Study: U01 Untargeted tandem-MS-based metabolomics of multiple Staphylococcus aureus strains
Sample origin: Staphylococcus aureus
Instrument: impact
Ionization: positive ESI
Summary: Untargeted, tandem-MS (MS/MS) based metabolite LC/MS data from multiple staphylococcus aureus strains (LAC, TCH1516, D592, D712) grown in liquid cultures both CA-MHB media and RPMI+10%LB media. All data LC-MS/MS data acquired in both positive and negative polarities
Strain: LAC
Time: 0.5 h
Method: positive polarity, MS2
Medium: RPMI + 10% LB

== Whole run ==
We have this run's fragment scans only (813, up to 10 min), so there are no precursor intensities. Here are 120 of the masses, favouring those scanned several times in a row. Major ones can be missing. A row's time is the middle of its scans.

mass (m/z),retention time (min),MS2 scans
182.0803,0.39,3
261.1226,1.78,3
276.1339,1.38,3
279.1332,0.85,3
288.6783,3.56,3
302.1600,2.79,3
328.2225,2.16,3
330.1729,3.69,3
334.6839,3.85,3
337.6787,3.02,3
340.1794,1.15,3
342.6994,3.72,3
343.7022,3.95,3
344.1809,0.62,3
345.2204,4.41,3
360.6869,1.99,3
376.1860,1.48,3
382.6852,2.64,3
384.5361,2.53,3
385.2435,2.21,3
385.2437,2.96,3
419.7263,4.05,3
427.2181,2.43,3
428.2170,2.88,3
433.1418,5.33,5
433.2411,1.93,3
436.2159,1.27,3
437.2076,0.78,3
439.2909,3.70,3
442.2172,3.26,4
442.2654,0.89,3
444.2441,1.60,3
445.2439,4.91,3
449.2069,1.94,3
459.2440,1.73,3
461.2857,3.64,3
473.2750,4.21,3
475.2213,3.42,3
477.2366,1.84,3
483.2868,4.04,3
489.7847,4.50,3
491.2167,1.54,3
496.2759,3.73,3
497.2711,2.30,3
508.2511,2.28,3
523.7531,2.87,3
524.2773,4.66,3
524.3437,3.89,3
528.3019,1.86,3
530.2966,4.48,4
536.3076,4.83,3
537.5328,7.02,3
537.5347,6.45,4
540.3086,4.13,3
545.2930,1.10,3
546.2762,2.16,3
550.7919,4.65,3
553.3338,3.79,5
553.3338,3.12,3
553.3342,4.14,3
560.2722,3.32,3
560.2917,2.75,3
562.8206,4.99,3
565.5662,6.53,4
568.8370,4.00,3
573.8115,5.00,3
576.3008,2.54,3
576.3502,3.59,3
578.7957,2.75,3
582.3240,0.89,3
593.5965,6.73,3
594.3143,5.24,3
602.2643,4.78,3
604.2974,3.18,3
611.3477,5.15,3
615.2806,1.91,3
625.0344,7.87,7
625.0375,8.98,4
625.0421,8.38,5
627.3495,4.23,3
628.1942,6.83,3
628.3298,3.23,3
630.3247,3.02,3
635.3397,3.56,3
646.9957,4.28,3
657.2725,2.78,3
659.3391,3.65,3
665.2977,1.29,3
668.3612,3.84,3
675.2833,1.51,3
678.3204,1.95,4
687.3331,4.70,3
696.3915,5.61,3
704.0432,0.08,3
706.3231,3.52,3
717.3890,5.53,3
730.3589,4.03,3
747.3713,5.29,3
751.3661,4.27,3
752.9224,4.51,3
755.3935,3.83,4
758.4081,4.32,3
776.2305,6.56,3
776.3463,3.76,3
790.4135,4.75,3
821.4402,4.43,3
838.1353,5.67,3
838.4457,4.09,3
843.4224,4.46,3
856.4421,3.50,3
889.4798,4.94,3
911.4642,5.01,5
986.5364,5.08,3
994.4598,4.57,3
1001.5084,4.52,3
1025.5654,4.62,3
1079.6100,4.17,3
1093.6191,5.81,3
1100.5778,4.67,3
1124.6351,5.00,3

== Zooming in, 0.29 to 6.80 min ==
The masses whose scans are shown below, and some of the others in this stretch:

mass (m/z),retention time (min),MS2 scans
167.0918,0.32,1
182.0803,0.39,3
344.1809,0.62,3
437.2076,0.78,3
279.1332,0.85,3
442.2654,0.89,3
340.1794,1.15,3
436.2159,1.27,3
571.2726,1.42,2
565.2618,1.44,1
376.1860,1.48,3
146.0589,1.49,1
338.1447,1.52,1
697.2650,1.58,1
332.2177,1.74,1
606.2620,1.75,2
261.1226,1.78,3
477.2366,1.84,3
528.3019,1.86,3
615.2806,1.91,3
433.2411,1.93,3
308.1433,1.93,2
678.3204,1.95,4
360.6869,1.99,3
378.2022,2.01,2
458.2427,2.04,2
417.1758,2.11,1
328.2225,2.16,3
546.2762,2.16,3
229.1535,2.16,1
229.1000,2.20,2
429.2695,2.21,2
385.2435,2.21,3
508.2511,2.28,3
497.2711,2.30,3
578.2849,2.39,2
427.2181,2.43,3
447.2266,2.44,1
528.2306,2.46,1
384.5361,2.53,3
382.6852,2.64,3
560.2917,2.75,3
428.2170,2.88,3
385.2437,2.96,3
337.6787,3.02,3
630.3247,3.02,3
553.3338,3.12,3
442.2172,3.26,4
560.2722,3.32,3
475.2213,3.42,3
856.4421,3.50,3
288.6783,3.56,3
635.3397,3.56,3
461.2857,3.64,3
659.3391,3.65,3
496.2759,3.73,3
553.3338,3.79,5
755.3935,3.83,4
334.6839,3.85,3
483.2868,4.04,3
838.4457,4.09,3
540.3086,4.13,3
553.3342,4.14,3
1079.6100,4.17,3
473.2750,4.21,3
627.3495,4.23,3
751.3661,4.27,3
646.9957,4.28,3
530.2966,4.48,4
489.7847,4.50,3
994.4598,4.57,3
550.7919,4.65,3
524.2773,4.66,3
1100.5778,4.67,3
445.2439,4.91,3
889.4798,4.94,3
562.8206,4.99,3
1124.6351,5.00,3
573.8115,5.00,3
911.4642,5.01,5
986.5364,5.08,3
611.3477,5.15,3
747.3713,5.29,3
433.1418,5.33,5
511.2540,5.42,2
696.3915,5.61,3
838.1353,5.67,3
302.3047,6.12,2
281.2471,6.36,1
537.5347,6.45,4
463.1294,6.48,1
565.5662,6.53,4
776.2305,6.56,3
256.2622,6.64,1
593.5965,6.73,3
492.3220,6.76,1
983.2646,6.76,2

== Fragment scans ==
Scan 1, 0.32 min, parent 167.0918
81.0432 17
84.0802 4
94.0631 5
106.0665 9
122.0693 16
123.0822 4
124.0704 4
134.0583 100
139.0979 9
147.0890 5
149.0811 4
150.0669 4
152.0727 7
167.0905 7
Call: Tentative composition C7H11N4O+. Estimated probability 0.80.
Annotated peaks:
- m/z 81.0432 C4H5N2+ (C3H6N2O lost)
- m/z 84.0802 C5H10N+ (C2HN3O lost)
- m/z 94.0631 C6H8N+ (CH3N3O lost)
- m/z 122.0693 C6H8N3+ (CH3NO lost)
- m/z 139.0979 C6H11N4+ (CO lost)
- m/z 149.0811 C7H9N4+ (H2O lost)
- m/z 167.0905 precursor

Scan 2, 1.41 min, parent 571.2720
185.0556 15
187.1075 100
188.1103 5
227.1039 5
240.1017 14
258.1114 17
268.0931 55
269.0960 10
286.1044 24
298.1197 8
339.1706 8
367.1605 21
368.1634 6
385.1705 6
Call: C24H39N6O10+; most likely C24H38N6O10 as [M+H]+. No structure assigned. Estimated probability 0.80.
Annotated peaks:
- m/z 187.1075 C8H15N2O3+
- m/z 240.1017 C15H14NO2+
- m/z 258.1114 C15H16NO3+
- m/z 339.1706 C13H27N2O8+

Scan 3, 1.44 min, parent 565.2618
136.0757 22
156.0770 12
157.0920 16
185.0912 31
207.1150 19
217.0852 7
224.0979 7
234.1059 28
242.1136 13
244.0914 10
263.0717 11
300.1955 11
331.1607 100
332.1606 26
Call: C25H37N6O9+; most likely C25H36N6O9 as [M+H]+. No structure assigned. Estimated probability 0.81. Class: Polypeptides.
Annotated peaks:
- m/z 136.0757 C8H10NO+
- m/z 185.0912 C8H13N2O3+
- m/z 207.1150 C16H15+
- m/z 217.0852 C13H13O3+
- m/z 224.0979 C5H14N5O5+
- m/z 234.1059 C8H16N3O5+
- m/z 244.0914 C9H14N3O5+
- m/z 300.1955 C19H26NO2+
Structure candidates for C25H36N6O9 [M+H]+, most likely first:
- CC(N)C(=O)NC(Cc1ccc(O)cc1)C(=O)N1CCCC1C(=O)NC(CO)C(=O)NCC(=O)NC(C)C(=O)O (in silico) 0.11
- something else 0.89

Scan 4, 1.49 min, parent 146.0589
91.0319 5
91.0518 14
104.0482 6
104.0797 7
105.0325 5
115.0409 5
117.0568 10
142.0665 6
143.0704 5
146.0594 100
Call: Tentative composition C9H8NO+.

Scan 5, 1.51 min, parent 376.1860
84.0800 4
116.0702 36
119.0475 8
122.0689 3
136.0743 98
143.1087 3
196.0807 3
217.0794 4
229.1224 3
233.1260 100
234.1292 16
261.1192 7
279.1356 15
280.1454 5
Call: [M+H]+ of C19H25N3O5; a weak lead is Pro-Tyr-Pro, O=C(NC(Cc1ccc(O)cc1)C(=O)N1CCCC1C(=O)O)C1CCCN1 or something close to it. Estimated probability 0.61.
Annotated peaks:
- m/z 116.0702 C5H10NO2+
- m/z 119.0475 C8H7O+
- m/z 136.0743 C8H10NO+
- m/z 217.0794 C8H13N2O5+
- m/z 233.1260 C13H17N2O2+
- m/z 261.1192 C14H17N2O3+

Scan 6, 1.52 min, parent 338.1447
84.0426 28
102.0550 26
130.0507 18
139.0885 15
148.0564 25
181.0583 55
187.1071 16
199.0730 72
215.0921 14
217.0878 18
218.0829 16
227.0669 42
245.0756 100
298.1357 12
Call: Low-mass fragments fit 102.0550 C4H8NO2+. Formula: undetermined. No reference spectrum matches.

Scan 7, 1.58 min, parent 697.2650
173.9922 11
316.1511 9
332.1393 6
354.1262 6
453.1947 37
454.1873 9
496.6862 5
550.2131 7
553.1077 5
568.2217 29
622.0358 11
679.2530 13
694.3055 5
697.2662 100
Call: Neutral losses: H2O to 679.2530, C5H7NO3 to 568.2217. Ranked ion formulas (unconfirmed): C41H37N4O7+ 0.16. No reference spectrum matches.

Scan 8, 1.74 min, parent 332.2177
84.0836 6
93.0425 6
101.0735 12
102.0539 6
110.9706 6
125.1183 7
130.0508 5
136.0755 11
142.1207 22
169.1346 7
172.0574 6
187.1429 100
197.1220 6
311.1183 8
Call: Tentative composition C15H30N3O5+. This scan alone may not settle the call. Estimated probability 0.85.
Annotated peaks:
- m/z 102.0539 C4H8NO2+
- m/z 136.0755 C8H10NO+
- m/z 142.1207 C8H16NO+
- m/z 187.1429 C9H19N2O2+

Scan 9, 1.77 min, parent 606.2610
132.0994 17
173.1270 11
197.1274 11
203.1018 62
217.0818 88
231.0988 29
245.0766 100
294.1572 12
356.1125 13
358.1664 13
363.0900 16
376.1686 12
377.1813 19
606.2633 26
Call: C24H40N5O13+; most likely C24H39N5O13 as [M+H]+. No structure assigned. This scan alone may not settle the call. Estimated probability 0.89.
Annotated peaks:
- m/z 173.1270 C8H17N2O2+
- m/z 197.1274 C10H17N2O2+
- m/z 203.1018 C8H15N2O4+
- m/z 217.0818 C8H13N2O5+
- m/z 231.0988 C14H15O3+
- m/z 245.0766 C9H13N2O6+
- m/z 294.1572 C18H20N3O+
- m/z 363.0900 C14H19O11+
- m/z 376.1686 C15H26N3O8+
- m/z 606.2633 precursor

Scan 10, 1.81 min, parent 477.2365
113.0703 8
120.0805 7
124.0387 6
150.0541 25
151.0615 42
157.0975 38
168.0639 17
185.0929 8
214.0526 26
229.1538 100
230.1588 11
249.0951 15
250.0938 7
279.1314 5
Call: C20H37N4O7S+; most likely C20H36N4O7S as [M+H]+. No structure assigned. This scan alone may not settle the call. Estimated probability 0.82.
Annotated peaks:
- m/z 113.0703 C5H9N2O+
- m/z 120.0805 C8H10N+
- m/z 124.0387 C6H6NO2+
- m/z 150.0541 C8H8NO2+
- m/z 168.0639 C8H10NO3+
- m/z 229.1538 C11H21N2O3+
- m/z 250.0938 C15H12N3O+
- m/z 279.1314 C14H19N2O4+
Structure candidates for C20H36N4O7S [M+H]+, most likely first:
- CCC(C)C(NC(=O)C1CCCN1C(=O)C(CCS(C)=O)NC(=O)C(N)C(C)O)C(=O)O (in silico) 0.07
- CC(C)CC(NC(=O)C1CCCN1C(=O)C(CCS(C)=O)NC(=O)C(N)C(C)O)C(=O)O (in silico) 0.03
- something else 0.90

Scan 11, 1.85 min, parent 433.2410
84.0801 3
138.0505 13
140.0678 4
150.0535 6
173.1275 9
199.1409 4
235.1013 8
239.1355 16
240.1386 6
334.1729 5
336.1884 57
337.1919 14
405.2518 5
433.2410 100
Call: [M+Na]+ of C20H34N4O5; a weak lead is CC(C)C(N)C(=O)NC(C(=O)N1CCCC1C(=O)N1CCCC1C(=O)O)C(C)C or something close to it. Estimated probability 0.60. Class: Polypeptides. This scan alone may not settle the call.
Annotated peaks:
- m/z 84.0801 C5H10N+
- m/z 140.0678 C5H11NNaO2+
- m/z 150.0535 C8H8NO2+
- m/z 433.2410 precursor

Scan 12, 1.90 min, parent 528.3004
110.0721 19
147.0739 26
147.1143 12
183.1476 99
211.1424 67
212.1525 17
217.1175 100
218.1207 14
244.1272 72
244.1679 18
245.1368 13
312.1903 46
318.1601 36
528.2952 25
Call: C24H42N5O8+; most likely C24H41N5O8 as [M+H]+. No structure assigned. Estimated probability 0.89.
Annotated peaks:
- m/z 147.1143 C11H15+
- m/z 183.1476 C10H19N2O+
- m/z 211.1424 C11H19N2O2+
- m/z 217.1175 C9H17N2O4+
- m/z 244.1272 C10H18N3O4+
- m/z 244.1679 C16H22NO+
- m/z 312.1903 C15H26N3O4+
- m/z 318.1601 C8H24N5O8+
- m/z 528.2952 precursor

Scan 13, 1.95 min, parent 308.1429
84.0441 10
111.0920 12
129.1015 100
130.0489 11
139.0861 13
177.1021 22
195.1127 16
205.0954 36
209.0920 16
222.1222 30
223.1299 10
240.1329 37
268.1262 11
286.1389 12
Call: Low-mass fragments fit 130.0489 C5H8NO3+, 111.0920 C6H11N2+, 84.0441 C4H6NO+. Formula: undetermined. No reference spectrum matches.

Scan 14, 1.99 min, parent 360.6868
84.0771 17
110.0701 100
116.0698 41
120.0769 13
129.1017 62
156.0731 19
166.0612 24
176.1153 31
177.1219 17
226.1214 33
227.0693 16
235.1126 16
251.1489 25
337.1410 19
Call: Low-mass fragments fit 116.0698 C5H10NO2+. Formula: undetermined. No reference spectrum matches.

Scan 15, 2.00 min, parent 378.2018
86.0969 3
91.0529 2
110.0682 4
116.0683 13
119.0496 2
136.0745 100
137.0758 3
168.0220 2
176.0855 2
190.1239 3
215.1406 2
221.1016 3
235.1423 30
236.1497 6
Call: Likely Tyr-Val-Pro, CC(C)C(NC(=O)C(N)Cc1ccc(O)cc1)C(=O)N1CCCC1C(=O)O or a close isomer (C19H27N3O5, [M+H]+). Estimated probability 0.78. Class: Carboxylic acids and derivatives.
Annotated peaks:
- m/z 116.0683 C5H10NO2+
- m/z 136.0745 C8H10NO+
- m/z 235.1423 C13H19N2O2+

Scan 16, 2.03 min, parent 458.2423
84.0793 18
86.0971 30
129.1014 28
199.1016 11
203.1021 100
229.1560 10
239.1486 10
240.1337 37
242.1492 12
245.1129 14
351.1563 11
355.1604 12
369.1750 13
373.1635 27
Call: Low-mass fragments fit 86.0971 C5H12N+, 84.0793 C5H10N+. Formula: undetermined. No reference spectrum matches.

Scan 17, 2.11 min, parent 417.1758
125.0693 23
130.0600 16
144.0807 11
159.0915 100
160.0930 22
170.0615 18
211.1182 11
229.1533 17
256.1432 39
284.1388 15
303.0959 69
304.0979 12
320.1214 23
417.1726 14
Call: Likely O=C(O)CC(NC(=O)C(Cc1c[nH]c2ccccc12)NC(=O)C1CCCN1)C(=O)O or a close isomer (C20H24N4O6, [M+H]+). Estimated probability 0.73.
Annotated peaks:
- m/z 125.0693 C6H9N2O+
- m/z 130.0600 C4H8N3O2+
- m/z 144.0807 C10H10N+
- m/z 159.0915 C10H11N2+
- m/z 211.1182 C9H15N4O2+
- m/z 256.1432 C15H18N3O+
- m/z 303.0959 C15H15N2O5+
- m/z 320.1214 C15H18N3O5+ (C5H7NO lost)
- m/z 417.1726 precursor

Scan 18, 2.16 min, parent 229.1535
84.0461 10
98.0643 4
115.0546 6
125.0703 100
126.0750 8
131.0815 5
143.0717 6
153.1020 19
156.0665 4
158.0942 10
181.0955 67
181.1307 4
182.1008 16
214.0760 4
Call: Tentative composition C11H21N2O3+. May be an in-source fragment. Estimated probability 0.78.
Annotated peaks:
- m/z 115.0546 C9H7+
- m/z 125.0703 C6H9N2O+
- m/z 131.0815 C5H11N2O2+ (C6H10O lost)
- m/z 153.1020 C8H13N2O+ (C3H8O2 lost)
- m/z 158.0942 C11H12N+
- m/z 181.0955 C9H13N2O2+

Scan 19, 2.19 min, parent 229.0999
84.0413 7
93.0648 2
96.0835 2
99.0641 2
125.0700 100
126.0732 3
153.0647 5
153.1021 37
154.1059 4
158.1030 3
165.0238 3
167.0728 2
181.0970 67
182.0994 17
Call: [M+H]+ of C10H16N2O2S; a weak lead is cyclo(methionylpropyl), CSCCC1NC(=O)C2CCCN2C1=O or something close to it. Estimated probability 0.57.
Annotated peaks:
- m/z 125.0700 C6H9N2O+
- m/z 153.0647 C7H9N2O2+ (C3H8S lost)
- m/z 153.1021 C8H13N2O+ (C2H4OS lost)
- m/z 181.0970 C9H13N2O2+ (CH4S lost)

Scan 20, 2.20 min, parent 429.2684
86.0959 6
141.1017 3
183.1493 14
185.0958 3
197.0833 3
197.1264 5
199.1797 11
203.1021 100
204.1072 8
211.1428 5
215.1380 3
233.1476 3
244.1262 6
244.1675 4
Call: C20H37N4O6+; most likely C20H36N4O6 as [M+H]+. No structure assigned. Estimated probability 0.90. Class: Polypeptides. This scan alone may not settle the call.
Annotated peaks:
- m/z 86.0959 C5H12N+
- m/z 183.1493 C10H19N2O+
- m/z 197.1264 C10H17N2O2+
- m/z 199.1797 C11H23N2O+
- m/z 203.1021 C8H15N2O4+
- m/z 211.1428 C11H19N2O2+
- m/z 244.1262 C10H18N3O4+

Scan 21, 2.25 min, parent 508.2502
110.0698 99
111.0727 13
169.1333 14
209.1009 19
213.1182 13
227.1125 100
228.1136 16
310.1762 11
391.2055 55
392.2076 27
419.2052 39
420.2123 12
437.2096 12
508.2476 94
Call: C22H34N7O7+; most likely C22H33N7O7 as [M+H]+. No structure assigned. Estimated probability 0.84. Class: Polypeptides.
Annotated peaks:
- m/z 110.0698 C5H8N3+
- m/z 169.1333 C9H17N2O+
- m/z 213.1182 C5H17N4O5+
- m/z 391.2055 C18H27N6O4+
- m/z 437.2096 C19H29N6O6+ (C3H5NO lost)
- m/z 508.2476 precursor
Structure candidates for C22H33N7O7 [M+H]+, most likely first:
- CC(C)CC(NC(=O)CNC(=O)C1CCC(=O)N1)C(=O)NC(Cc1cnc[nH]1)C(=O)NC(C)C(=O)O (in silico) 0.12
- CCC(C)C(NC(=O)CNC(=O)C1CCC(=O)N1)C(=O)NC(Cc1cnc[nH]1)C(=O)NC(C)C(=O)O (in silico) 0.07
- something else 0.81

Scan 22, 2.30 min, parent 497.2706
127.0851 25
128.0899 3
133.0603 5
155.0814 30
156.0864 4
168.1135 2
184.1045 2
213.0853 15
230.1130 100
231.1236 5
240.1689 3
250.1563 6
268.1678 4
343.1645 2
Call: [M+H]+ of C22H36N6O7; a weak lead is CCC(C)C(NC(=O)C1CCCN1C(=O)CN)C(=O)N1CCCC1C(=O)NC(CC(N)=O)C(=O)O or something close to it. Estimated probability 0.52. Class: Polypeptides.
Annotated peaks:
- m/z 127.0851 C6H11N2O+
- m/z 133.0603 C4H9N2O3+
- m/z 155.0814 C7H11N2O2+
- m/z 250.1563 C18H20N+

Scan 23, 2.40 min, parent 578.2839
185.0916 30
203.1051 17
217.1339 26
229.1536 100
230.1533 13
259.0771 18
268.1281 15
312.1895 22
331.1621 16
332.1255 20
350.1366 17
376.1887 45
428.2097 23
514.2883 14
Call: Tentative composition C24H44N5O9S+. This scan alone may not settle the call. Estimated probability 0.71.
Annotated peaks:
- m/z 185.0916 C8H13N2O3+
- m/z 203.1051 C13H15O2+
- m/z 229.1536 C11H21N2O3+
- m/z 230.1533 C15H20NO+
- m/z 312.1895 C15H26N3O4+
- m/z 331.1621 C10H27N4O6S+
- m/z 332.1255 C13H22N3O5S+
- m/z 350.1366 C13H24N3O6S+

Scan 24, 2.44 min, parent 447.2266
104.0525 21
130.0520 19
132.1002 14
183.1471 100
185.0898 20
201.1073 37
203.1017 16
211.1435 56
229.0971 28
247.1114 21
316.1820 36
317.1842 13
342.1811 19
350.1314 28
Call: C19H35N4O6S+; most likely C19H34N4O6S as [M+H]+. No structure assigned. Estimated probability 0.84.
Annotated peaks:
- m/z 104.0525 C4H10NS+
- m/z 132.1002 C6H14NO2+
- m/z 183.1471 C10H19N2O+
- m/z 185.0898 C8H13N2O3+
- m/z 203.1017 C8H15N2O4+
- m/z 211.1435 C11H19N2O2+

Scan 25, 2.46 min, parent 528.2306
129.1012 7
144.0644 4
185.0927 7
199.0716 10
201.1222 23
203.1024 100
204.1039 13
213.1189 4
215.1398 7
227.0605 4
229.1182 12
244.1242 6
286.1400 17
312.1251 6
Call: Tentative composition C22H34N5O10+. Estimated probability 0.73.
Annotated peaks:
- m/z 129.1012 C6H13N2O+
- m/z 201.1222 C9H17N2O3+
- m/z 203.1024 C8H15N2O4+
- m/z 213.1189 C5H17N4O5+
- m/z 244.1242 C5H18N5O6+

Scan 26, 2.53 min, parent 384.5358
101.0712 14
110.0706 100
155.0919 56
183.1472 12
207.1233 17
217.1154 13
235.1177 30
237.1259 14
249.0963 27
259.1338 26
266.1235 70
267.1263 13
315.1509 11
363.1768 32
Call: Low-mass fragments fit 101.0712 C4H9N2O+. Formula: undetermined. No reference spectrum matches.

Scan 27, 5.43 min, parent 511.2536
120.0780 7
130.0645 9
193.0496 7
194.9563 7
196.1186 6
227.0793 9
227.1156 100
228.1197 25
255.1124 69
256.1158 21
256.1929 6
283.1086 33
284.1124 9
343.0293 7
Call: C27H35N4O6+; most likely C27H34N4O6 as [M+H]+. No structure assigned. This scan alone may not settle the call. Estimated probability 0.86.
Annotated peaks:
- m/z 130.0645 C9H8N+
- m/z 227.0793 C13H11N2O2+
- m/z 227.1156 C14H15N2O+
- m/z 255.1124 C15H15N2O2+

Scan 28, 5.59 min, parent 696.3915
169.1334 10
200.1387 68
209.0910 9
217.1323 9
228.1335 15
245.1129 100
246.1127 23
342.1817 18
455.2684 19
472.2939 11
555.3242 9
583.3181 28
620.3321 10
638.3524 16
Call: Low-mass fragments fit 169.1334 C9H17N2O+. Formula: undetermined. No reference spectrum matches.

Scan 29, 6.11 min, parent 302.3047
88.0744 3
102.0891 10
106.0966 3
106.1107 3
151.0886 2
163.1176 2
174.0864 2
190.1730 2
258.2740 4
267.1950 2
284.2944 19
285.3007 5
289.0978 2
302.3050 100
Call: Ion formula C18H40NO2+; adduct and structure open. This scan alone may not settle the call.

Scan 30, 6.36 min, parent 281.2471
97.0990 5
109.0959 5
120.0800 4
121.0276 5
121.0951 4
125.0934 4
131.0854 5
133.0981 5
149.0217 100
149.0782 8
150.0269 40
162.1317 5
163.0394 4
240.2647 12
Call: Tentative composition C18H33O2+. This spectrum alone may not be enough to confirm it. Much of the strong signal is not assigned to this ion.

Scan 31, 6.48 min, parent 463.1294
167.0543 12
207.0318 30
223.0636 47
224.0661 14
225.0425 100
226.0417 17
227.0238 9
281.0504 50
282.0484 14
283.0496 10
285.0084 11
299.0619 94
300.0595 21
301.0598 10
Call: Formula: undetermined. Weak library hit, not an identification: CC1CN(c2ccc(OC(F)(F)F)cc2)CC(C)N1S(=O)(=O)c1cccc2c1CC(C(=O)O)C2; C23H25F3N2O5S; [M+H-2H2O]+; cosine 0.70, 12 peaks.

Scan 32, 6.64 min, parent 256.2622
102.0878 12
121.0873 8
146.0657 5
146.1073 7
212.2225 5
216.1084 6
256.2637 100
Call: Ion formula C16H34NO+; adduct and structure open. This scan alone may not settle the call.

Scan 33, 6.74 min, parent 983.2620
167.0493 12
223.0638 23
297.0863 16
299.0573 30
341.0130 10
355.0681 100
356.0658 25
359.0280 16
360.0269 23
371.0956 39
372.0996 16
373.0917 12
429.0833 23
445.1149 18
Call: Likely siloxane background ion. Estimated probability 0.95.

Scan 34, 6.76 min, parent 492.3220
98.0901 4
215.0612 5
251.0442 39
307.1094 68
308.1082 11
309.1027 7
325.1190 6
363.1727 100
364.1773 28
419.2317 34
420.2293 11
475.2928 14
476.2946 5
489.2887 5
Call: Ion formula C28H47NO4P+; adduct and structure open. Estimated probability 0.98. Class: Organic phosphoric acids and derivatives.
Annotated peaks:
- m/z 251.0442 C12H12O4P+
- m/z 307.1094 C16H20O4P+
- m/z 419.2317 C24H36O4P+ (C4H11N lost)
- m/z 420.2293 C23H35NO4P+ (C5H12 lost)
- m/z 475.2928 C28H44O4P+ (NH3 lost)

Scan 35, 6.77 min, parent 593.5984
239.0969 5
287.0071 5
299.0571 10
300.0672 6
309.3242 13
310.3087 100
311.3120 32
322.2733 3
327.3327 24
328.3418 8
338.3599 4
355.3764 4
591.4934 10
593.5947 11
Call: Likely CCCCCCCCCCCCCCCCCC(=O)NCCNC(=O)CCCCCCCCCCCCCCCCC or a close isomer (C38H76N2O2, [M+H]+). Estimated probability 0.73. Class: Fatty Acyls.
Annotated peaks:
- m/z 309.3242 C20H41N2+
- m/z 310.3087 C20H40NO+
- m/z 327.3327 C20H43N2O+
- m/z 593.5947 precursor

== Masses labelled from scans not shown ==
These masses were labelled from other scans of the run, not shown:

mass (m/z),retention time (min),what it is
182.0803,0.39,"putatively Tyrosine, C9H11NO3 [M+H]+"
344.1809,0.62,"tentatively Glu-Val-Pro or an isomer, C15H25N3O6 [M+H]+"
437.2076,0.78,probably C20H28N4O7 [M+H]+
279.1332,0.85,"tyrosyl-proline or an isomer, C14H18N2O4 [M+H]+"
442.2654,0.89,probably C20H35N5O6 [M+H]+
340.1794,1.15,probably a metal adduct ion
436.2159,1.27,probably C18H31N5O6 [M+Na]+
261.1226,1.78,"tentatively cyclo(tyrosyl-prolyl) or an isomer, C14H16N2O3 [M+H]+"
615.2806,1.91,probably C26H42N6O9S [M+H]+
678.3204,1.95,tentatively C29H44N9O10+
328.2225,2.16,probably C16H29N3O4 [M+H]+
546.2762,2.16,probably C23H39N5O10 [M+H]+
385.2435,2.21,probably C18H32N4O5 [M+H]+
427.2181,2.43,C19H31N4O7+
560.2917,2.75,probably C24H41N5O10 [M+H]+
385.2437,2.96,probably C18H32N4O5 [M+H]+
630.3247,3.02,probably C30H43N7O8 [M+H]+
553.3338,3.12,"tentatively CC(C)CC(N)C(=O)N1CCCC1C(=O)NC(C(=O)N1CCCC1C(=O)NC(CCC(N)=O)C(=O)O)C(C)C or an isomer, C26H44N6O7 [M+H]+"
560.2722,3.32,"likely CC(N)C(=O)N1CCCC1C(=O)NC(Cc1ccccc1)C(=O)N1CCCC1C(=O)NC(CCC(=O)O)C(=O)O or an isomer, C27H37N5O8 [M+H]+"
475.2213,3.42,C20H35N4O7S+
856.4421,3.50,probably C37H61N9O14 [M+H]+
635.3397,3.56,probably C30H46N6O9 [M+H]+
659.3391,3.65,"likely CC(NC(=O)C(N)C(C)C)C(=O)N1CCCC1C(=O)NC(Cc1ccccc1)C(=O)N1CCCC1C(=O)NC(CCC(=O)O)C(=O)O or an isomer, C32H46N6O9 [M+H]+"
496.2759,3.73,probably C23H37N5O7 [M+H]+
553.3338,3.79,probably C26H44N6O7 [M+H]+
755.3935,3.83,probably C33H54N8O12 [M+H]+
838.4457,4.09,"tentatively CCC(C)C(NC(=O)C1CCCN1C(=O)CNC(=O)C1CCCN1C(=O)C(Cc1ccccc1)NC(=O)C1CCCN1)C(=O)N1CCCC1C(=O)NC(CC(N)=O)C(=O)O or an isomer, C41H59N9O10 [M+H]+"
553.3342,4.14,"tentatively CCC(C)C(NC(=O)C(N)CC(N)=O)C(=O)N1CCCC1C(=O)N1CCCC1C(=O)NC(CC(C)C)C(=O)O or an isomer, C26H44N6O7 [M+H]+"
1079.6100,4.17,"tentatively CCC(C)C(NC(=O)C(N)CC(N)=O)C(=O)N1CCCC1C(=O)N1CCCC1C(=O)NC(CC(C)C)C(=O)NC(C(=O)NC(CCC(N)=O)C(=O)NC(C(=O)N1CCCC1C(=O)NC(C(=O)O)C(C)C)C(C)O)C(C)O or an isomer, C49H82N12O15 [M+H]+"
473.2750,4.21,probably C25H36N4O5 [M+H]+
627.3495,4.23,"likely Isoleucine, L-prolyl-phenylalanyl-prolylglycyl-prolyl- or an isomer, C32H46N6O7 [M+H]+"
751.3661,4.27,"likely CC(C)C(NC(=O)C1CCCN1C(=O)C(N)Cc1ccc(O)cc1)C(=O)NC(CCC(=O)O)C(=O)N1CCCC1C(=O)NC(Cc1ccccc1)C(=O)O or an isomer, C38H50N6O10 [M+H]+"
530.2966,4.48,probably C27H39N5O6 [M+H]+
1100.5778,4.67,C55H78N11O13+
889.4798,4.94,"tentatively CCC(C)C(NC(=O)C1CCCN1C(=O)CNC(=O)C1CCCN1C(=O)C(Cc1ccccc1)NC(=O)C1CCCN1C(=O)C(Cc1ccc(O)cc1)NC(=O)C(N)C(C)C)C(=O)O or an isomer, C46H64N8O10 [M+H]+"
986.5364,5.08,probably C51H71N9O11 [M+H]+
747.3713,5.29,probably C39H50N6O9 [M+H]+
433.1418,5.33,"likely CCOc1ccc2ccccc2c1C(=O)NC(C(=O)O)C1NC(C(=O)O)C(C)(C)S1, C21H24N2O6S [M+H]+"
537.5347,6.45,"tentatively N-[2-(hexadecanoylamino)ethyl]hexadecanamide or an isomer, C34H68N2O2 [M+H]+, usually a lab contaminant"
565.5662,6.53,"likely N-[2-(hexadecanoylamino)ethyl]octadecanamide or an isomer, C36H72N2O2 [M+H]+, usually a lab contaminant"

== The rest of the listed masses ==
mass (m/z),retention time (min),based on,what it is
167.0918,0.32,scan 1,tentatively C7H11N4O+
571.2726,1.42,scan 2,probably C24H38N6O10 [M+H]+
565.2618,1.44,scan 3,probably C25H36N6O9 [M+H]+
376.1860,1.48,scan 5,"tentatively Pro-Tyr-Pro or an isomer, C19H25N3O5 [M+H]+"
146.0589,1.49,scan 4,tentatively C9H8NO+
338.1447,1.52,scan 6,unknown
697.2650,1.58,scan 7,unknown
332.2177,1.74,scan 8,tentatively C15H30N3O5+
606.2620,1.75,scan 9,probably C24H39N5O13 [M+H]+
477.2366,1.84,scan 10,probably C20H36N4O7S [M+H]+
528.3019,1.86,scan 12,probably C24H41N5O8 [M+H]+
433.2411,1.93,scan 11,"tentatively CC(C)C(N)C(=O)NC(C(=O)N1CCCC1C(=O)N1CCCC1C(=O)O)C(C)C or an isomer, C20H34N4O5 [M+Na]+"
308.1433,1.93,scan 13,unknown
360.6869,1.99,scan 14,unknown
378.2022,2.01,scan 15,"likely Tyr-Val-Pro or an isomer, C19H27N3O5 [M+H]+"
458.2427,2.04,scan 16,unknown
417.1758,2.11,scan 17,"likely O=C(O)CC(NC(=O)C(Cc1c[nH]c2ccccc12)NC(=O)C1CCCN1)C(=O)O or an isomer, C20H24N4O6 [M+H]+"
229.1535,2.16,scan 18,tentatively C11H21N2O3+
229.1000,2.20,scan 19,"tentatively cyclo(methionylpropyl) or an isomer, C10H16N2O2S [M+H]+"
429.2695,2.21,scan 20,probably C20H36N4O6 [M+H]+
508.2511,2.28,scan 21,probably C22H33N7O7 [M+H]+
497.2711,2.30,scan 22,"tentatively CCC(C)C(NC(=O)C1CCCN1C(=O)CN)C(=O)N1CCCC1C(=O)NC(CC(N)=O)C(=O)O or an isomer, C22H36N6O7 [M+H]+"
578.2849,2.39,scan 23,tentatively C24H44N5O9S+
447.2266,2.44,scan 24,probably C19H34N4O6S [M+H]+
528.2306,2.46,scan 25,tentatively C22H34N5O10+
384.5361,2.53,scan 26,unknown
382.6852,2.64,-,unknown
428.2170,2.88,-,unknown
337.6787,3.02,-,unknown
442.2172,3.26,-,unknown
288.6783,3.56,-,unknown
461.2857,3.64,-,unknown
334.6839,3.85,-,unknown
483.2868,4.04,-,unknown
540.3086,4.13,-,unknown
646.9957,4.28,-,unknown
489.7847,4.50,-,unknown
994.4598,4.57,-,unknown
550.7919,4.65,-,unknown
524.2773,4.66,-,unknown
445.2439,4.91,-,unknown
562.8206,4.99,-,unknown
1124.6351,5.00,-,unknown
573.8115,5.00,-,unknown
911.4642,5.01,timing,probably [M+Na]+ of the molecule that gives 889.4798 (C46H64N8O10)
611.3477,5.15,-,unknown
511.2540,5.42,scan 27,probably C27H34N4O6 [M+H]+
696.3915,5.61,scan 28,unknown
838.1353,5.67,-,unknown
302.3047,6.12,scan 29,probably C18H40NO2+
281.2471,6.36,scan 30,tentatively C18H33O2+ (the spectrum may be mixed)
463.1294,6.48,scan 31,unknown
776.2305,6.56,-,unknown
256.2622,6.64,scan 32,probably C16H34NO+
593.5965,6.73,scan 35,"likely CCCCCCCCCCCCCCCCCC(=O)NCCNC(=O)CCCCCCCCCCCCCCCCC or an isomer, C38H76N2O2 [M+H]+, usually a lab contaminant"
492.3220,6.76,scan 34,C28H47NO4P+
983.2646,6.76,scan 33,probably a siloxane background ion

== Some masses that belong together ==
- At 4.94 min, 2 masses probably come from one molecule, tentatively CCC(C)C(NC(=O)C1CCCN1C(=O)CNC(=O)C1CCCN1C(=O)C(Cc1ccccc1)NC(=O)C1CCCN1C(=O)C(Cc1ccc(O)cc1)NC(=O)C(N)C(C)C)C(=O)O or an isomer (C46H64N8O10): 889.4798 [M+H]+ and 911.4642 [M+Na]+.